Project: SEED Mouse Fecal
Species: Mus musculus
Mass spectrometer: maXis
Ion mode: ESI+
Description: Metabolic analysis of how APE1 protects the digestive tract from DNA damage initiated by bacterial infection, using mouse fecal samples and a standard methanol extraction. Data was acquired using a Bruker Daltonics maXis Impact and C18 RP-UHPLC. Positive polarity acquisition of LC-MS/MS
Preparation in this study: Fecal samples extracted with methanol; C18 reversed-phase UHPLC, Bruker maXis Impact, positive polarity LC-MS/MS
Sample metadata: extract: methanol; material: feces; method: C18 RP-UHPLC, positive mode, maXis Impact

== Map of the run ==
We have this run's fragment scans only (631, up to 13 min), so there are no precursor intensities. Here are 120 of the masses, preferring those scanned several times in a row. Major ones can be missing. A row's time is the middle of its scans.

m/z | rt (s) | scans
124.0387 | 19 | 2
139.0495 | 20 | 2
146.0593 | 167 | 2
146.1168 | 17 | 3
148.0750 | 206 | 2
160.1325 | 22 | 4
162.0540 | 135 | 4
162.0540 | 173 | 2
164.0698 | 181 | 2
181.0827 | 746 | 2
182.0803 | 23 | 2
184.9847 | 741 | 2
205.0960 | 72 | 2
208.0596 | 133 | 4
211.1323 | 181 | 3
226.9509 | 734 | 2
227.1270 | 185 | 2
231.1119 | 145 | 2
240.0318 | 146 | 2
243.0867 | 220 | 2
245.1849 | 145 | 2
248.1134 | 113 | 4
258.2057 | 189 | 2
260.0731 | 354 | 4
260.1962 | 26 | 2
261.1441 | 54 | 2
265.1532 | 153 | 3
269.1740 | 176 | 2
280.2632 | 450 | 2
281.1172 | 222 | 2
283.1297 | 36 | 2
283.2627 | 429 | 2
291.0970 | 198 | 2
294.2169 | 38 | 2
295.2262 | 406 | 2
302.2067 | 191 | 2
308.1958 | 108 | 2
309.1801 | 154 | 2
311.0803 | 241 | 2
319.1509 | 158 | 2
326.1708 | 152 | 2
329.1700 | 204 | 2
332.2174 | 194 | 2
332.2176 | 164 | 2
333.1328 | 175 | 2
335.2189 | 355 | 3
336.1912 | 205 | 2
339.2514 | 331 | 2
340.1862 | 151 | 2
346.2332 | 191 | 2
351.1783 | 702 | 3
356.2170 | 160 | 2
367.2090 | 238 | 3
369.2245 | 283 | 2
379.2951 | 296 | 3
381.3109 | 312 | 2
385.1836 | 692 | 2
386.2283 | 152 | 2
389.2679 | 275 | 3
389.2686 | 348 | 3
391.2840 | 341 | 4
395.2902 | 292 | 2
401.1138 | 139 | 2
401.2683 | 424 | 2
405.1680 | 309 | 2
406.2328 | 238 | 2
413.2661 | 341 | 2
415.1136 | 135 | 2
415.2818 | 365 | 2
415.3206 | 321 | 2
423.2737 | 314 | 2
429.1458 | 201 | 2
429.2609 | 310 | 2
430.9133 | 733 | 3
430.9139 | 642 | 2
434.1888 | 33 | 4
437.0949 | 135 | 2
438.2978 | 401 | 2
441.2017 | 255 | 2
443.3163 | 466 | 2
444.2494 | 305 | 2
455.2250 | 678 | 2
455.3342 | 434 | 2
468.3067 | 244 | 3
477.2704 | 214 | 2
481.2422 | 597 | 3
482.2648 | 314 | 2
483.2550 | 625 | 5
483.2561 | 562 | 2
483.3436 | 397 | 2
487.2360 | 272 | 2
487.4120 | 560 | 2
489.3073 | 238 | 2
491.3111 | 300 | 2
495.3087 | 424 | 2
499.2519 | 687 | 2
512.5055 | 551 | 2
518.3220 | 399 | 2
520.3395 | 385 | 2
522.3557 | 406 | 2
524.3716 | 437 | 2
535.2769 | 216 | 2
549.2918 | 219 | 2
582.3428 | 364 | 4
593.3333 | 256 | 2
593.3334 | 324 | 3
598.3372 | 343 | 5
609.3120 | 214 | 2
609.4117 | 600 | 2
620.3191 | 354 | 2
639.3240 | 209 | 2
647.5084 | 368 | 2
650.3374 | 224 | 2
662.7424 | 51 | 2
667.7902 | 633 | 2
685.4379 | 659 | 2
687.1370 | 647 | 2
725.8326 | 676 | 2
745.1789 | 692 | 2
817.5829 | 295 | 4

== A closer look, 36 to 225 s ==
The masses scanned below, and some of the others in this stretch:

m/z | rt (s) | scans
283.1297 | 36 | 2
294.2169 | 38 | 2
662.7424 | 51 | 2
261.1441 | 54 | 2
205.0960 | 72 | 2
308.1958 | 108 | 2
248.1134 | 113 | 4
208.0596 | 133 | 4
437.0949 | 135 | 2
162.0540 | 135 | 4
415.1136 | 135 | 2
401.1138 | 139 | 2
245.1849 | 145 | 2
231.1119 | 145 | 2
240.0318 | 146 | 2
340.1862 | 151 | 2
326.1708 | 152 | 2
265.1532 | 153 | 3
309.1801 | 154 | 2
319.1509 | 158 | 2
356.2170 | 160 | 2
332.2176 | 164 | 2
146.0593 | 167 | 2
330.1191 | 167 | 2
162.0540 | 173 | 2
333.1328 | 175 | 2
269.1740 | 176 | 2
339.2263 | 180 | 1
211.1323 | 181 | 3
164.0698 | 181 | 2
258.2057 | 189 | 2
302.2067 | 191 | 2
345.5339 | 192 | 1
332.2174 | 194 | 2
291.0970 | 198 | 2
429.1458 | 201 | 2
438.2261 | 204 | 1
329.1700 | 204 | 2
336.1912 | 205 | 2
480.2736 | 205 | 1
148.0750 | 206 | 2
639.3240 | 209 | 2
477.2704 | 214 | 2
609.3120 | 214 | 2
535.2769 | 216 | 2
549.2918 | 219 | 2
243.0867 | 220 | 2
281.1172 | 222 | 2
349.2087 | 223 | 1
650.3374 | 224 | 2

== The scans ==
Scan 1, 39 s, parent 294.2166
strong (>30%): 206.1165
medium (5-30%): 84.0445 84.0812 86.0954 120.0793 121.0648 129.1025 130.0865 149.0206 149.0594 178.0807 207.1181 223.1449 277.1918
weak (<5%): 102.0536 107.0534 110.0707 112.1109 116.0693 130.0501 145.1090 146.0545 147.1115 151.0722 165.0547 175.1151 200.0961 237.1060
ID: Best ion formula, uncertain: C16H28N3O2+. A better scan would help confirm this. Confidence 0.59.
Structure candidates for C16H27N3O2 [M+H]+, most likely first: NCCCCNCCCNC(=O)CCc1ccc(O)cc1 (in silico) 0.06; NCCCNCCCCNC(=O)CCc1ccc(O)cc1 (in silico) 0.04; something else 0.90
Fragment ions: m/z 84.0445 C4H6NO+; m/z 84.0812 C5H10N+; m/z 86.0954 C5H12N+; m/z 102.0536 C4H8NO2+ (C12H20N2 lost); m/z 110.0707 C5H8N3+ (C11H20O2 lost); m/z 116.0693 C5H10NO2+ (C11H18N2 lost); m/z 120.0793 C8H10N+ (C8H18N2O2 lost); m/z 121.0648 C8H9O+ (C8H19N3O lost); m/z 129.1025 C6H13N2O+ (C10H15NO lost); m/z 130.0865 C6H12NO2+ (C10H16N2 lost); m/z 147.1115 C6H15N2O2+ (C10H13N lost); m/z 149.0594 C9H9O2+ (C7H19N3 lost); m/z 206.1165 C12H16NO2+ (C4H12N2 lost); m/z 223.1449 C12H19N2O2+ (C4H9N lost); m/z 277.1918 C16H25N2O2+ (NH3 lost)

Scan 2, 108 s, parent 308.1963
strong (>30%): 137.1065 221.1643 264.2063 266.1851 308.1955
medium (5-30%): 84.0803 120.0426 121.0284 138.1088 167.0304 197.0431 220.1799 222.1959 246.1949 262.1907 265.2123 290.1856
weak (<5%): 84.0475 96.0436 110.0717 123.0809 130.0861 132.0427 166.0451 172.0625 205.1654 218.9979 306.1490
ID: Likely formula C16H25N3O3 ([M+H]+, ion C16H26N3O3+). Confidence 0.76. Likely class: Carboxylic acids and derivatives. A better scan would help confirm this.
Fragment ions: m/z 84.0803 C5H10N+; m/z 96.0436 C5H6NO+; m/z 110.0717 C5H8N3+ (C11H18O3 lost); m/z 120.0426 C7H6NO+ (C9H20N2O2 lost); m/z 121.0284 C7H5O2+ (C9H21N3O lost); m/z 123.0809 C8H11O+ (C8H15N3O2 lost); m/z 132.0427 C8H6NO+ (C8H20N2O2 lost); m/z 137.1065 C8H13N2+ (C8H13NO3 lost); m/z 220.1799 C13H22N3+ (C3H4O3 lost); m/z 221.1643 C13H21N2O+ (C3H5NO2 lost); m/z 222.1959 C13H24N3+ (C3H2O3 lost); m/z 246.1949 C15H24N3+ (CH2O3 lost); m/z 262.1907 C15H24N3O+ (CH2O2 lost); m/z 264.2063 C15H26N3O+ (CO2 lost); m/z 266.1851 C14H24N3O2+ (C2H2O lost); m/z 290.1856 C16H24N3O2+ (H2O lost); m/z 308.1955 C16H26N3O3+ (precursor)

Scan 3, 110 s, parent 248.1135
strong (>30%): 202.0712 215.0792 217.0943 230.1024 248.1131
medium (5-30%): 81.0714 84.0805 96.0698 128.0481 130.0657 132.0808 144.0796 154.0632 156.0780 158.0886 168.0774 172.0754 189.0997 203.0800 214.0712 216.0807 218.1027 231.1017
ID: Likely formula C11H13N5O2 ([M+H]+, ion C11H14N5O2+). A better scan would help confirm this. Confidence 0.72.
Structure candidates for C11H13N5O2 [M+H]+, most likely first: CC(CO)c1cn2c3nc[nH]c3c(=O)n(C)c2n1 (in silico) 0.12; something else 0.88
Fragment ions: m/z 84.0805 C5H10N+ (C6H4N4O2 lost); m/z 128.0481 C9H6N+ (C2H8N4O2 lost); m/z 130.0657 C9H8N+ (C2H6N4O2 lost); m/z 132.0808 C9H10N+ (C2H4N4O2 lost); m/z 168.0774 C7H10N3O2+ (C4H4N2 lost); m/z 202.0712 C9H8N5O+ (C2H6O lost); m/z 214.0712 C10H8N5O+; m/z 218.1027 C10H12N5O+ (CH2O lost); m/z 230.1024 C11H12N5O+ (H2O lost); m/z 248.1131 C11H14N5O2+ (precursor)

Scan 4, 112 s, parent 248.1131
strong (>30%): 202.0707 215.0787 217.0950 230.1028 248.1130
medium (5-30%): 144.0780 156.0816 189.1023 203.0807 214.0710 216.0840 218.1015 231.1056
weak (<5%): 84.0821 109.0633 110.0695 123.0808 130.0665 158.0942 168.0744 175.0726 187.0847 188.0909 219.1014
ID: Likely formula C11H13N5O2 ([M+H]+, ion C11H14N5O2+). A better scan would help confirm this. Confidence 0.79.
Structure candidates for C11H13N5O2 [M+H]+, most likely first: CC(CO)c1cn2c3nc[nH]c3c(=O)n(C)c2n1 (in silico) 0.11; something else 0.89
Fragment ions: m/z 123.0808 C8H11O+ (C3H3N5O lost); m/z 188.0909 C9H10N5+ (C2H4O2 lost); m/z 202.0707 C9H8N5O+ (C2H6O lost); m/z 214.0710 C10H8N5O+; m/z 218.1015 C10H12N5O+ (CH2O lost); m/z 230.1028 C11H12N5O+ (H2O lost); m/z 248.1130 C11H14N5O2+ (precursor)

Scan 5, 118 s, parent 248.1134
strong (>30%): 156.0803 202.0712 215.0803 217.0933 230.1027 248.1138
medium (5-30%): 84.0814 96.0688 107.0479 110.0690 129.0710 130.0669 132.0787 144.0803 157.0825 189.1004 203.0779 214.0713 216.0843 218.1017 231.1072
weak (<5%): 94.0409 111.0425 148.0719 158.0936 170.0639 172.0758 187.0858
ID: Likely formula C11H13N5O2 ([M+H]+, ion C11H14N5O2+). A better scan would help confirm this. Confidence 0.79.
Structure candidates for C11H13N5O2 [M+H]+, most likely first: CC(CO)c1cn2c3nc[nH]c3c(=O)n(C)c2n1 (in silico) 0.11; something else 0.89
Fragment ions: m/z 84.0814 C5H10N+ (C6H4N4O2 lost); m/z 107.0479 C7H7O+ (C4H7N5O lost); m/z 111.0425 C6H7O2+ (C5H7N5 lost); m/z 132.0787 C9H10N+ (C2H4N4O2 lost); m/z 202.0712 C9H8N5O+ (C2H6O lost); m/z 214.0713 C10H8N5O+; m/z 218.1017 C10H12N5O+ (CH2O lost); m/z 230.1027 C11H12N5O+ (H2O lost); m/z 248.1138 C11H14N5O2+ (precursor)

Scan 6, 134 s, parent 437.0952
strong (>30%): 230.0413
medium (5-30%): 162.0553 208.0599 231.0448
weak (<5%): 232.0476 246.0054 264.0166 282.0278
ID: Best ion formula, uncertain: C20H18N2NaO8+. Confidence 0.87.
Fragment ions: m/z 162.0553 C9H8NO2+; m/z 208.0599 C10H10NO4+; m/z 230.0413 C10H9NNaO4+

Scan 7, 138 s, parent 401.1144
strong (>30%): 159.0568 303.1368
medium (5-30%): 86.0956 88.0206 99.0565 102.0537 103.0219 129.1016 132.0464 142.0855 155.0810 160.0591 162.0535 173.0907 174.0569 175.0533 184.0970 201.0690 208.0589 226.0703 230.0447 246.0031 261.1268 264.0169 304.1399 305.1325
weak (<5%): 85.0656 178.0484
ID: [M+H]+ of C13H25N2O8PS; best candidate, uncertain: S-acetylphosphopantotheine, CC(=O)SCCNC(=O)CCNC(=O)C(O)C(C)(C)COP(=O)(O)O. Confidence 0.66. Likely class: Carboxylic acids and derivatives.
Structure candidates for C13H25N2O8PS [M+H]+, most likely first: S-acetylphosphopantotheine, CC(=O)SCCNC(=O)CCNC(=O)C(O)C(C)(C)COP(=O)(O)O 0.66; something else 0.34
Fragment ions: m/z 85.0656 C5H9O+; m/z 86.0956 C5H12N+; m/z 88.0206 C3H6NS+; m/z 102.0537 C4H8NO2+; m/z 103.0219 C4H7OS+; m/z 129.1016 C6H13N2O+; m/z 132.0464 C5H10NOS+; m/z 142.0855 C7H12NO2+; m/z 162.0535 C9H8NO2+; m/z 173.0907 C7H13N2O3+; m/z 174.0569 C7H12NO2S+; m/z 175.0533 C6H11N2O2S+; m/z 178.0484 C9H8NO3+; m/z 184.0970 C9H14NO3+; m/z 208.0589 C10H10NO4+; m/z 226.0703 C10H12NO5+; m/z 230.0447 C12H8NO4+; m/z 261.1268 C11H21N2O3S+ (C2H5O5P lost); m/z 303.1368 C13H23N2O4S+ (H3PO4 lost)

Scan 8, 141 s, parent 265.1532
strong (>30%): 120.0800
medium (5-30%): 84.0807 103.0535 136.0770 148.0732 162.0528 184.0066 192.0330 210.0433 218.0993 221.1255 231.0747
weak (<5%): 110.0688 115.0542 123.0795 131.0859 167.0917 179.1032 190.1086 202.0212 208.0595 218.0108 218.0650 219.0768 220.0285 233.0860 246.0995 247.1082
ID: Likely formula C14H20N2O3 ([M+H]+, ion C14H21N2O3+). Confidence 0.83. Likely class: Carboxylic acids and derivatives.
Structure candidates for C14H20N2O3 [M+H]+, most likely first: Phenylalanylvaline, CC(C)C(NC(=O)C(N)Cc1ccccc1)C(=O)O 0.15; something else 0.85
Fragment ions: m/z 84.0807 C5H10N+ (C9H11NO3 lost); m/z 103.0535 C8H7+ (C6H14N2O3 lost); m/z 120.0800 C8H10N+ (C6H11NO3 lost); m/z 131.0859 C10H11+ (C4H10N2O3 lost); m/z 162.0528 C9H8NO2+ (C5H13NO lost); m/z 221.1255 C12H17N2O2+ (C2H4O lost)

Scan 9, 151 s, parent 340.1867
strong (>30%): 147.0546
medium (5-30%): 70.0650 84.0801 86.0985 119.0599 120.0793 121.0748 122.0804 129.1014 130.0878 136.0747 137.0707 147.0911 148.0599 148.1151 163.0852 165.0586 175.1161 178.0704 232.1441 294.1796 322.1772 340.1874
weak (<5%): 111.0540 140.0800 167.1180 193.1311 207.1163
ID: Likely formula C16H25N3O5 ([M+H]+, ion C16H26N3O5+). A better scan would help confirm this. Confidence 0.70.
Fragment ions: m/z 70.0650 C4H8N+; m/z 84.0801 C5H10N+; m/z 111.0540 C5H7N2O+; m/z 119.0599 C7H7N2+; m/z 120.0793 C8H10N+; m/z 121.0748 C7H9N2+; m/z 129.1014 C6H13N2O+; m/z 136.0747 C8H10NO+; m/z 137.0707 C7H9N2O+; m/z 140.0800 C6H10N3O+; m/z 147.0546 C8H7N2O+ (C8H19NO4 lost); m/z 147.0911 C9H11N2+ (C7H15NO5 lost); m/z 163.0852 C9H11N2O+ (C7H15NO4 lost); m/z 167.1180 C9H15N2O+ (C7H11NO4 lost); m/z 178.0704 C6H12NO5+ (C10H14N2 lost); m/z 193.1311 C11H17N2O+ (C5H9NO4 lost); m/z 232.1441 C13H18N3O+ (C3H8O4 lost); m/z 294.1796 C15H24N3O3+ (CH2O2 lost); m/z 322.1772 C16H24N3O4+ (H2O lost); m/z 340.1874 C16H26N3O5+ (precursor)

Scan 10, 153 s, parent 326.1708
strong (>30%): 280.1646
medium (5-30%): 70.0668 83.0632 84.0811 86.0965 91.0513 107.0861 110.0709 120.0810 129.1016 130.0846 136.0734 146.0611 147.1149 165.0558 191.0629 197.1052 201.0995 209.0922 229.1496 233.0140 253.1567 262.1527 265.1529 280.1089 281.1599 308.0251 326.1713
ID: Likely formula C15H23N3O5 ([M+H]+, ion C15H24N3O5+). Confidence 0.76. Likely class: Carboxylic acids and derivatives. A better scan would help confirm this.
Structure candidates for C15H23N3O5 [M+H]+, most likely first: O=C(O)CCCCCCCC(=O)NC(Cc1cnc[nH]1)C(=O)O (in silico) 0.14; something else 0.86
Fragment ions: m/z 84.0811 C5H10N+; m/z 86.0965 C5H12N+; m/z 91.0513 C2H7N2O2+; m/z 107.0861 C8H11+; m/z 110.0709 C5H8N3+; m/z 120.0810 C8H10N+; m/z 129.1016 C6H13N2O+ (C9H11NO4 lost); m/z 130.0846 C6H12NO2+ (C9H12N2O3 lost); m/z 136.0734 C8H10NO+ (C7H14N2O4 lost); m/z 147.1149 C11H15+ (C4H9N3O5 lost); m/z 197.1052 C13H13N2+; m/z 201.0995 C12H13N2O+; m/z 209.0922 C10H13N2O3+ (C5H11NO2 lost); m/z 262.1527 C14H20N3O2+ (CH2O2 + H2O lost); m/z 265.1529 C14H21N2O3+ (CH3NO2 lost); m/z 280.1646 C14H22N3O3+ (CH2O2 lost); m/z 326.1713 C15H24N3O5+ (precursor)

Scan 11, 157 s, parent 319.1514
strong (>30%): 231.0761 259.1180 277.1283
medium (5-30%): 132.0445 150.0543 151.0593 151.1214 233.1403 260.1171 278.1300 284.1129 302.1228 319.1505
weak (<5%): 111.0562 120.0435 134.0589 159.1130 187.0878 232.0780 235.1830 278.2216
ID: Best ion formula, uncertain: C14H19N6O3+. A better scan would help confirm this. Confidence 0.75.
Fragment ions: m/z 120.0435 C7H6NO+ (C7H13N5O2 lost); m/z 132.0445 C8H6NO+ (C6H13N5O2 lost); m/z 150.0543 C8H8NO2+ (C6H11N5O lost); m/z 151.0593 C6H7N4O+ (C8H12N2O2 lost); m/z 151.1214 C9H15N2+ (C5H4N4O3 lost); m/z 231.0761 C12H11N2O3+ (C2H8N4 lost); m/z 233.1403 C12H17N4O+ (C2H2N2O2 lost); m/z 259.1180 C13H15N4O2+ (CH4N2O lost); m/z 277.1283 C13H17N4O3+ (CH2N2 lost); m/z 284.1129 C14H14N5O2+ (H2O + NH3 lost); m/z 302.1228 C14H16N5O3+ (NH3 lost); m/z 319.1505 C14H19N6O3+ (precursor)

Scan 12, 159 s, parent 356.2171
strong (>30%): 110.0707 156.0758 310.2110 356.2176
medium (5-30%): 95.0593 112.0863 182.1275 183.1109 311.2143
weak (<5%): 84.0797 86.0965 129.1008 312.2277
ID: Likely formula C17H29N3O5 ([M+H]+, ion C17H30N3O5+). Confidence 0.80. Likely class: Carboxylic acids and derivatives. A better scan would help confirm this.
Fragment ions: m/z 86.0965 C5H12N+; m/z 95.0593 C5H7N2+; m/z 110.0707 C5H8N3+; m/z 112.0863 C5H10N3+; m/z 156.0758 C6H10N3O2+; m/z 182.1275 C9H16N3O+ (C8H14O4 lost); m/z 183.1109 C9H15N2O2+ (C8H15NO3 lost); m/z 310.2110 C16H28N3O3+ (CH2O2 lost); m/z 356.2176 C17H30N3O5+ (precursor)

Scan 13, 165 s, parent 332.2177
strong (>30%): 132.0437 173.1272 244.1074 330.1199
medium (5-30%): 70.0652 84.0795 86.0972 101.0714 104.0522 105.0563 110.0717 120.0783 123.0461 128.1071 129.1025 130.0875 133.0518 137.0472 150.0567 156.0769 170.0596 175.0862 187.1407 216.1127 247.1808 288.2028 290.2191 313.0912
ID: Best ion formula, uncertain: C15H30N3O5+. Confidence 0.65.
Fragment ions: m/z 70.0652 C4H8N+; m/z 84.0795 C5H10N+; m/z 86.0972 C5H12N+; m/z 101.0714 C4H9N2O+; m/z 110.0717 C5H8N3+; m/z 128.1071 C7H14NO+; m/z 129.1025 C6H13N2O+; m/z 132.0437 C8H6NO+; m/z 156.0769 C6H10N3O2+ (C9H20O3 lost); m/z 170.0596 C11H8NO+; m/z 173.1272 C8H17N2O2+ (C7H13NO3 lost); m/z 175.0862 C10H11N2O+; m/z 216.1127 C12H14N3O+

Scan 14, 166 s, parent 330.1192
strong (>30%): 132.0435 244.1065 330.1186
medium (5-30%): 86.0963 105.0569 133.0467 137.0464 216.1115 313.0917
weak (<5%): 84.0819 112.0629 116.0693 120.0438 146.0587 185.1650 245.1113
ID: Best ion formula, uncertain: C15H16N5O4+. A better scan would help confirm this. Confidence 0.73.
Fragment ions: m/z 120.0438 C7H6NO+; m/z 132.0435 C8H6NO+ (C7H10N4O3 lost); m/z 216.1115 C12H14N3O+ (C3H2N2O3 lost); m/z 244.1065 C13H14N3O2+ (C2H2N2O2 lost); m/z 313.0917 C15H13N4O4+ (NH3 lost); m/z 330.1186 C15H16N5O4+ (precursor)

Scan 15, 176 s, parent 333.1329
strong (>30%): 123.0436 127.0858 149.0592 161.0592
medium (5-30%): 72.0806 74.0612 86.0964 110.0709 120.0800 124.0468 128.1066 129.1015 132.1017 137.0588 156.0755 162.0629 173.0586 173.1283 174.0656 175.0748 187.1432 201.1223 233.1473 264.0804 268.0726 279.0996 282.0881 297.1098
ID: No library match. Formula candidates: C19H17N4O2+ 0.09. Precursor loses 2 H2O to 297.1098. Small ions: 86.0964 C5H12N+, 74.0612 C3H8NO+, 72.0806 C4H10N+.

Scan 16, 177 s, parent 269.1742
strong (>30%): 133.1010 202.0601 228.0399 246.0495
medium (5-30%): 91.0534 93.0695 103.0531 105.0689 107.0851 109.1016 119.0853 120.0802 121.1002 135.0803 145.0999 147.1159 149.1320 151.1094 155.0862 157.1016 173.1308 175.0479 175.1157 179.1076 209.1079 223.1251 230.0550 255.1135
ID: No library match. No formula scored well. Small ions: 149.1320 C11H17+, 133.1010 C10H13+, 119.0853 C9H11+, 109.1016 C8H13+, 93.0695 C7H9+.

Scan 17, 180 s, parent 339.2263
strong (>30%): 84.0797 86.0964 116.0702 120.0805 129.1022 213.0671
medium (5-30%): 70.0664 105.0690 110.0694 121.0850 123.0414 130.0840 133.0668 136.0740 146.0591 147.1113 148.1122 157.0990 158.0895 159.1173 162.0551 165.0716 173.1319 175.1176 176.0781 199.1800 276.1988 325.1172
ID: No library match. Formula candidates: C18H31N2O4+ 0.28. Small ions: 148.1122 C10H14N+, 120.0805 C8H10N+, 116.0702 C5H10NO2+, 86.0964 C5H12N+, 84.0797 C5H10N+, 70.0664 C4H8N+.

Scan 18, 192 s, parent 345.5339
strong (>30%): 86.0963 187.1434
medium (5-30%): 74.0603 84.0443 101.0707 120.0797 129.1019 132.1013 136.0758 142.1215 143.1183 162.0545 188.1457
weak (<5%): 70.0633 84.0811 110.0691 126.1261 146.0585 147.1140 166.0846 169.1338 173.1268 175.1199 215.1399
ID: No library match. No formula scored well. Small ions: 101.0707 C4H9N2O+, 86.0963 C5H12N+, 84.0443 C4H6NO+, 74.0603 C3H8NO+.

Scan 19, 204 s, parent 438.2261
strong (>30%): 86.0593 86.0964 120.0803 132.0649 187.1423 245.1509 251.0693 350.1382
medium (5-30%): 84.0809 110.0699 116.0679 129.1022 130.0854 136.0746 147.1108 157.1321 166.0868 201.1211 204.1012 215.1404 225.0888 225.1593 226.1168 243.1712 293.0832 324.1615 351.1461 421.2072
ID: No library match. No formula scored well. Small ions: 147.1108 C6H15N2O2+, 132.0649 C5H10NO3+, 120.0803 C8H10N+, 86.0964 C5H12N+, 86.0593 C4H8NO+, 84.0809 C5H10N+.

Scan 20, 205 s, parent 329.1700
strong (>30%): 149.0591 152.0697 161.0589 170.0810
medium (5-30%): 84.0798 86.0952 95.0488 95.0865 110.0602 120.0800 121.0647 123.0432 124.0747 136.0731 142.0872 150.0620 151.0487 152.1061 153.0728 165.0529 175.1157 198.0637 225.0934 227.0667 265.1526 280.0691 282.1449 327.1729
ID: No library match. Formula candidates: C15H25N2O6+ 0.24. Small ions: 142.0872 C7H12NO2+, 95.0865 C7H11+, 86.0952 C5H12N+, 84.0798 C5H10N+.

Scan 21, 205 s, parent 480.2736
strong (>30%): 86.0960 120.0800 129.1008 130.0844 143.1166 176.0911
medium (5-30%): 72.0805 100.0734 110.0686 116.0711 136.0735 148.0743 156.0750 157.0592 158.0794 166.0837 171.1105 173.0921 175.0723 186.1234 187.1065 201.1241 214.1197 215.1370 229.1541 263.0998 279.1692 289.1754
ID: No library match. No formula scored well. Small ions: 116.0711 C5H10NO2+, 86.0960 C5H12N+, 72.0805 C4H10N+.

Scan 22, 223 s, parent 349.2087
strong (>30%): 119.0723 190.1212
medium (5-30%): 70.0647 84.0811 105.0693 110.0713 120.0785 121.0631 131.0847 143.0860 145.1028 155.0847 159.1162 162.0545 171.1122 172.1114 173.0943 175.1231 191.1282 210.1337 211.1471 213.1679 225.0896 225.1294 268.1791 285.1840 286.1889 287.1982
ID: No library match. No formula scored well. Small ions: 159.1162 C12H15+, 84.0811 C5H10N+, 70.0647 C4H8N+.

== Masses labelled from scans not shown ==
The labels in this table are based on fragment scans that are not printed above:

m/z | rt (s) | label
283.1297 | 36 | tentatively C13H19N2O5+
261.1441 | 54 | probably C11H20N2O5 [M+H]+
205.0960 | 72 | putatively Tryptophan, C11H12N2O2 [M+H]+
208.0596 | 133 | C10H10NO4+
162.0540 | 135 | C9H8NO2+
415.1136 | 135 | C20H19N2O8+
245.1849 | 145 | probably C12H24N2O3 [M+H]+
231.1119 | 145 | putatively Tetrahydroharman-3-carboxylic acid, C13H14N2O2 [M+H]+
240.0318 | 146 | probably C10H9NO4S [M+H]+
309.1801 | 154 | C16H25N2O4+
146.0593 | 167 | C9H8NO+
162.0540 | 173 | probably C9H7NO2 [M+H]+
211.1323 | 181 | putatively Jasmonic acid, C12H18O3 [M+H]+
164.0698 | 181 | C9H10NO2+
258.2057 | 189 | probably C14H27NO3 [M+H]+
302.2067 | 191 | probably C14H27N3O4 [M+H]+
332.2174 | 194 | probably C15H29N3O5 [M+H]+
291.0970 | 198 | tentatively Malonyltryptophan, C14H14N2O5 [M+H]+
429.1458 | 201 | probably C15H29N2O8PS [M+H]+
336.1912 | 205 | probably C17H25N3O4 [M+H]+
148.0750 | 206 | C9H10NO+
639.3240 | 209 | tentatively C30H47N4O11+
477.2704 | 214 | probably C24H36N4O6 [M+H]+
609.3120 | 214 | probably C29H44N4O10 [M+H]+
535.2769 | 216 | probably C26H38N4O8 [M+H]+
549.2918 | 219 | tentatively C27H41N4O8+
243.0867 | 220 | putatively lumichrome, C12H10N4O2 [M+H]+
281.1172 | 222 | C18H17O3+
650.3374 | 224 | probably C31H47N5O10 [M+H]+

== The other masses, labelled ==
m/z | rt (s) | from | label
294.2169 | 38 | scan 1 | tentatively C16H28N3O2+
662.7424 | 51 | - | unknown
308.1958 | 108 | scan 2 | probably C16H25N3O3 [M+H]+
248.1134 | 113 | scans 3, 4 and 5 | probably C11H13N5O2 [M+H]+
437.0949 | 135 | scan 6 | tentatively C20H18N2NaO8+
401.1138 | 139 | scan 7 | tentatively S-acetylphosphopantotheine, C13H25N2O8PS [M+H]+
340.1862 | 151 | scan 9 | probably C16H25N3O5 [M+H]+
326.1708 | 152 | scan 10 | probably C15H23N3O5 [M+H]+
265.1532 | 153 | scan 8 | probably C14H20N2O3 [M+H]+
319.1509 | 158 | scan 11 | tentatively C14H19N6O3+
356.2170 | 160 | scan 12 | probably C17H29N3O5 [M+H]+
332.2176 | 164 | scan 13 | tentatively C15H30N3O5+
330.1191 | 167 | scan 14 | tentatively C15H16N5O4+
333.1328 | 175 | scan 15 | unknown
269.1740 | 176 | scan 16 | unknown
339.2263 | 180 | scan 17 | unknown
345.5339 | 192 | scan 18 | unknown
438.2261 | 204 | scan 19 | unknown
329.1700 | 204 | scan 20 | unknown
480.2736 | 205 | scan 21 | unknown
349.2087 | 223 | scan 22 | unknown